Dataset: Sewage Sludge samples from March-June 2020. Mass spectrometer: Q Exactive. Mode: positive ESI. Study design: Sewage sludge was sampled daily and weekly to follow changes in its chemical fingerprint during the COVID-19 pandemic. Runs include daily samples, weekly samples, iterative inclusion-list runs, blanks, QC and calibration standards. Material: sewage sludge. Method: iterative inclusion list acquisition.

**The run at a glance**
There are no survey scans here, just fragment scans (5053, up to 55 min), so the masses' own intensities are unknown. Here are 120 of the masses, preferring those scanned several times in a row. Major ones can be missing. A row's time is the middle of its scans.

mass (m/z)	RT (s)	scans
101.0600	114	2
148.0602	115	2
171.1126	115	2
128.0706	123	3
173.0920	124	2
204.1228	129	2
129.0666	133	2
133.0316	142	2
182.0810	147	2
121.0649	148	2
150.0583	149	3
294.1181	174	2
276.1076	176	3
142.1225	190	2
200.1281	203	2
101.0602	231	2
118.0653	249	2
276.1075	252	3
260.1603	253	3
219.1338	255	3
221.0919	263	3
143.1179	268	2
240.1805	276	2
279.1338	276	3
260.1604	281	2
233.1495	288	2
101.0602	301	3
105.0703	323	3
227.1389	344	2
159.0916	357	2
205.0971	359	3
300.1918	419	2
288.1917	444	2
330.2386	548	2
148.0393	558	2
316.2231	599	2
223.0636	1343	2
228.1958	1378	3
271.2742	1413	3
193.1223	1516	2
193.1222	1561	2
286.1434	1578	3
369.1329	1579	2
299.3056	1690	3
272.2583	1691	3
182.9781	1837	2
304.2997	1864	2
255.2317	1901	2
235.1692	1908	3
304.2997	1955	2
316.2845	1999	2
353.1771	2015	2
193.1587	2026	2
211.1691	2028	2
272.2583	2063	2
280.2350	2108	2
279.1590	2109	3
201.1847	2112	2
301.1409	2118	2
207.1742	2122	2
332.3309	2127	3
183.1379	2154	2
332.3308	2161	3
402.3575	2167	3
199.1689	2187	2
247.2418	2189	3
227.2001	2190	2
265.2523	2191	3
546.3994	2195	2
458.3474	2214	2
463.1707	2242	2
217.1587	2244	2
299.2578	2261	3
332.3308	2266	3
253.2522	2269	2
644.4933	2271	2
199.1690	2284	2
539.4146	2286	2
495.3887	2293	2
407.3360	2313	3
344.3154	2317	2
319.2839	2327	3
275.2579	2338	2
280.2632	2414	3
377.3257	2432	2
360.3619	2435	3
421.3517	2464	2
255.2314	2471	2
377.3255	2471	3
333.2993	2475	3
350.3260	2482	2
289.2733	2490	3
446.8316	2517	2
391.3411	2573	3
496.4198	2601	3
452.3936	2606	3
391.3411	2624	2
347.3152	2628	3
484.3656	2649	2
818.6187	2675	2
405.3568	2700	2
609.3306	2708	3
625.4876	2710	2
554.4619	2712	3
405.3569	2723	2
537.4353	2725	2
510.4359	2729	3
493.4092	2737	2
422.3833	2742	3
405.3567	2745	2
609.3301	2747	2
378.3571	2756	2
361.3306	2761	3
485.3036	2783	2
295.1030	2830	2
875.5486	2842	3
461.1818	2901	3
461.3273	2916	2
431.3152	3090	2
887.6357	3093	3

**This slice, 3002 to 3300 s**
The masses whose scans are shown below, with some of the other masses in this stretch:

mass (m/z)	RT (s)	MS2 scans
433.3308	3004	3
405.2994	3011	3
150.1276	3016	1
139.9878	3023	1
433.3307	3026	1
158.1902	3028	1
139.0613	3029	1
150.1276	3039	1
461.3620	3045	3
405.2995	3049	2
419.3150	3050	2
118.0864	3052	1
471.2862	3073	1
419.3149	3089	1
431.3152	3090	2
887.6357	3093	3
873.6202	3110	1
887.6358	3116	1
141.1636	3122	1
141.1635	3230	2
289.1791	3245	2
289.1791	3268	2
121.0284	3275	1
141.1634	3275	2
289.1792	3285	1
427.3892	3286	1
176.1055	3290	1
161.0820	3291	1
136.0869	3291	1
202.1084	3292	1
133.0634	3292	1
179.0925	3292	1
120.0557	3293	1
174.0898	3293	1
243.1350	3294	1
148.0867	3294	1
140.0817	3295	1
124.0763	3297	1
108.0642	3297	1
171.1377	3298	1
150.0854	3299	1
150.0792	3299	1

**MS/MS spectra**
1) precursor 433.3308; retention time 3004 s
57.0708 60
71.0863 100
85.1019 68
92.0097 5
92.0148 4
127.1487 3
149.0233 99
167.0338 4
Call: Likely formula C27H44O4 ([M+H]+, ion C27H45O4+). Confidence 0.92. Class: Benzene and substituted derivatives.
Ranked candidates for C27H44O4 [M+H]+:
  CC(C)CCCCCCCOC(=O)c1ccccc1C(=O)OCCCCCCC(C)C: 0.14
  2-O-decyl 1-O-nonyl benzene-1,2-dicarboxylate, CCCCCCCCCCOC(=O)c1ccccc1C(=O)OCCCCCCCCC: 0.09
  not listed: 0.77
Assigned peaks:
  57.0708 C4H9+
  71.0863 C5H11+
  85.1019 C6H13+
  149.0233 C8H5O3+

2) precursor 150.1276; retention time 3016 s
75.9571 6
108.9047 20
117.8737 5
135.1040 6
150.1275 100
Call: Ion formula probably C10H16N+.

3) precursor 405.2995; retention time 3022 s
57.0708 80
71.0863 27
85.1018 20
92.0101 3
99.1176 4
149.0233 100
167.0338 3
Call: Likely formula C25H40O4 ([M+H]+, ion C25H41O4+). Confidence 0.98. Class: Benzene and substituted derivatives.
Ranked candidates for C25H40O4 [M+H]+:
  1-O-heptyl 2-O-(8-methylnonyl) benzene-1,2-dicarboxylate, CCCCCCCOC(=O)c1ccccc1C(=O)OCCCCCCCC(C)C: 0.20
  CC(C)CCCCCCCOC(=O)c1ccccc1C(=O)OCCCCC(C)C (in silico): 0.10
  CC(C)CCCCCCOC(=O)c1ccccc1C(=O)OCCCCCC(C)C: 0.05
  CCCCCCCCCCOC(=O)c1ccccc1C(=O)OC(C(C)C)C(C)C: 0.04
  not listed: 0.61
Assigned peaks:
  57.0708 C4H9+
  71.0863 C5H11+
  85.1018 C6H13+
  149.0233 C8H5O3+

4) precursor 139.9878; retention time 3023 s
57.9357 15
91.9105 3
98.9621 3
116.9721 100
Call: Reads as inorganic or metal-containing ion. Confidence 0.80.

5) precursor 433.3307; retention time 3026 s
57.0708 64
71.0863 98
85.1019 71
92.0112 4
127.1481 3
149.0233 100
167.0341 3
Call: Likely formula C27H44O4 ([M+H]+, ion C27H45O4+). Confidence 0.92. Class: Benzene and substituted derivatives.
Ranked candidates for C27H44O4 [M+H]+:
  CC(C)CCCCCCCOC(=O)c1ccccc1C(=O)OCCCCCCC(C)C: 0.14
  2-O-decyl 1-O-nonyl benzene-1,2-dicarboxylate, CCCCCCCCCCOC(=O)c1ccccc1C(=O)OCCCCCCCCC: 0.09
  not listed: 0.77
Assigned peaks:
  57.0708 C4H9+
  71.0863 C5H11+
  85.1019 C6H13+
  149.0233 C8H5O3+

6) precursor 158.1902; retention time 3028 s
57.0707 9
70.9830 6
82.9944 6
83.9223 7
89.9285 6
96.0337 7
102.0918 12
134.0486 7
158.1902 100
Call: Ion formula probably C10H24N+.

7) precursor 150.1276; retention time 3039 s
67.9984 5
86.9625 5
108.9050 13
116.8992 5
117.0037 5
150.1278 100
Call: Ion formula probably C10H16N+.

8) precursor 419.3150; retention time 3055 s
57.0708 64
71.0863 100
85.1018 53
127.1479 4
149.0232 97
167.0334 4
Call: Low-mass fragments fit 85.1018 C6H13+, 71.0863 C5H11+.

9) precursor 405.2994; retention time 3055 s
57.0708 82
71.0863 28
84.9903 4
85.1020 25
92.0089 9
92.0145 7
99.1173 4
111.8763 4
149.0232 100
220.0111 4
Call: Likely formula C25H40O4 ([M+H]+, ion C25H41O4+). Confidence 0.97.
Ranked candidates for C25H40O4 [M+H]+:
  1-O-heptyl 2-O-(8-methylnonyl) benzene-1,2-dicarboxylate, CCCCCCCOC(=O)c1ccccc1C(=O)OCCCCCCCC(C)C: 0.20
  CC(C)CCCCCCCOC(=O)c1ccccc1C(=O)OCCCCC(C)C (in silico): 0.10
  CC(C)CCCCCCOC(=O)c1ccccc1C(=O)OCCCCCC(C)C: 0.05
  CCCCCCCCCCOC(=O)c1ccccc1C(=O)OC(C(C)C)C(C)C: 0.04
  not listed: 0.61
Assigned peaks:
  57.0708 C4H9+
  71.0863 C5H11+
  85.1020 C6H13+
  99.1173 C7H15+
  149.0232 C8H5O3+

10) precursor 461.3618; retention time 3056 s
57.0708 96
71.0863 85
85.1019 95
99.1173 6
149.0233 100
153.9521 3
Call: Tentatively CC(C)CCCCCCCCOC(=O)c1ccccc1C(=O)OCCCCCCCC(C)C or a related isomer (C29H48O4, [M+H]+). Confidence 0.51. Class: Benzene and substituted derivatives.
Ranked candidates for C29H48O4 [M+H]+:
  CC(C)CCCCCCCCOC(=O)c1ccccc1C(=O)OCCCCCCCC(C)C: 0.16
  1-O-decyl 2-O-undecyl benzene-1,2-dicarboxylate, CCCCCCCCCCCOC(=O)c1ccccc1C(=O)OCCCCCCCCCC: 0.08
  CC(C)CCCCCCCCCCOC(=O)c1ccccc1C(=O)OCCCCCC(C)C: 0.05
  1-O-decyl 2-O-(9-methyldecyl) benzene-1,2-dicarboxylate, CCCCCCCCCCOC(=O)c1ccccc1C(=O)OCCCCCCCCC(C)C: 0.04
  2-O-(8-methylnonyl) 1-O-undecyl benzene-1,2-dicarboxylate, CCCCCCCCCCCOC(=O)c1ccccc1C(=O)OCCCCCCCC(C)C: 0.03
  not listed: 0.64
Assigned peaks:
  57.0708 C4H9+
  71.0863 C5H11+
  85.1019 C6H13+
  99.1173 C7H15+
  149.0233 C8H5O3+

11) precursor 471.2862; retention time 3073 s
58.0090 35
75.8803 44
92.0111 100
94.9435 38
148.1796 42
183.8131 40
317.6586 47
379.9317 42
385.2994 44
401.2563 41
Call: Ion formula probably C27H44KO4+. Another ion of the same compound would help confirm this.

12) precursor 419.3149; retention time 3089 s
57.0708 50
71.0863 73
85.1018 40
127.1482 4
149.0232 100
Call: Low-mass fragments fit 85.1018 C6H13+, 71.0863 C5H11+.

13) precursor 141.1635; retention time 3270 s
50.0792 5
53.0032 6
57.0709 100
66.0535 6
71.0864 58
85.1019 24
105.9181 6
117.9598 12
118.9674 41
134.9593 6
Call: Ion formula probably C10H21+. The call may need more than this one scan. Confidence 0.83.
Assigned peaks:
  57.0709 C4H9+ loss of C6H12
  71.0864 C5H11+ loss of C5H10
  85.1019 C6H13+ loss of C4H8

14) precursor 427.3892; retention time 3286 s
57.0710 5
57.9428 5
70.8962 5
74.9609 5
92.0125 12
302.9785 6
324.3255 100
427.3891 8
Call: Ion formula probably C25H51N2O3+. This scan alone may not settle the call.

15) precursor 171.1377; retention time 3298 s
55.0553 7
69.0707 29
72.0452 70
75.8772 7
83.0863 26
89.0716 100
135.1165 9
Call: Likely formula C10H18O2 ([M+H]+, ion C10H19O2+).

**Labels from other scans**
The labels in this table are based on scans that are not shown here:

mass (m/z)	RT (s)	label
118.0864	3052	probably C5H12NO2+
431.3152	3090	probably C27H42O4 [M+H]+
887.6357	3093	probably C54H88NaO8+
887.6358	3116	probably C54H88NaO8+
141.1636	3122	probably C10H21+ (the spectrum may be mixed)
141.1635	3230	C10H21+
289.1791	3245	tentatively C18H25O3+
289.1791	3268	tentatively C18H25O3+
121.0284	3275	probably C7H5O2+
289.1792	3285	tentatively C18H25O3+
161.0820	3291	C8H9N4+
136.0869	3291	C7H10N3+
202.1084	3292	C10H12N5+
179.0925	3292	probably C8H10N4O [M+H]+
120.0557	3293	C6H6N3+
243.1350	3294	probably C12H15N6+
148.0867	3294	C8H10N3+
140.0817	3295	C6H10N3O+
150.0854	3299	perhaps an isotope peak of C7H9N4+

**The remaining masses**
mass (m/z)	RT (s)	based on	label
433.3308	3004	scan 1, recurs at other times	probably C27H44O4 [M+H]+ (perhaps background, or a peak's tail)
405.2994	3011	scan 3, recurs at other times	probably C25H40O4 [M+H]+ (perhaps background, or a peak's tail)
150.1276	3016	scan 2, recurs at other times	tentatively C10H16N+ (perhaps background, or a peak's tail)
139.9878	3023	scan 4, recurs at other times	probably an inorganic or metal-containing ion (perhaps background, or a peak's tail)
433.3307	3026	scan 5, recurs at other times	probably C27H44O4 [M+H]+ (perhaps background, or a peak's tail)
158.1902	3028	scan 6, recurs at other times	tentatively C10H24N+ (perhaps background, or a peak's tail)
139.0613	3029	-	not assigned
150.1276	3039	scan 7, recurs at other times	tentatively C10H16N+ (perhaps background, or a peak's tail)
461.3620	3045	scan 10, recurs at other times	tentatively CC(C)CCCCCCCCOC(=O)c1ccccc1C(=O)OCCCCCCCC(C)C or an isomer, C29H48O4 [M+H]+, usually a lab contaminant (perhaps background, or a peak's tail)
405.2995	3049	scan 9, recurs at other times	probably C25H40O4 [M+H]+ (perhaps background, or a peak's tail)
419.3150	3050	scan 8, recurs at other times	not assigned (perhaps background, or a peak's tail)
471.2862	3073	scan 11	tentatively C27H44KO4+
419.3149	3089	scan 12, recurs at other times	not assigned (perhaps background, or a peak's tail)
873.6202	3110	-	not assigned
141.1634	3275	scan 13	tentatively C10H21+
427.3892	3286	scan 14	tentatively C25H51N2O3+
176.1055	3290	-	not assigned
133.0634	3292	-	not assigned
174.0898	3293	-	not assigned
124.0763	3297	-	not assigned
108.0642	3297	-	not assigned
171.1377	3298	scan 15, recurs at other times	probably C10H18O2 [M+H]+ (perhaps background, or a peak's tail)
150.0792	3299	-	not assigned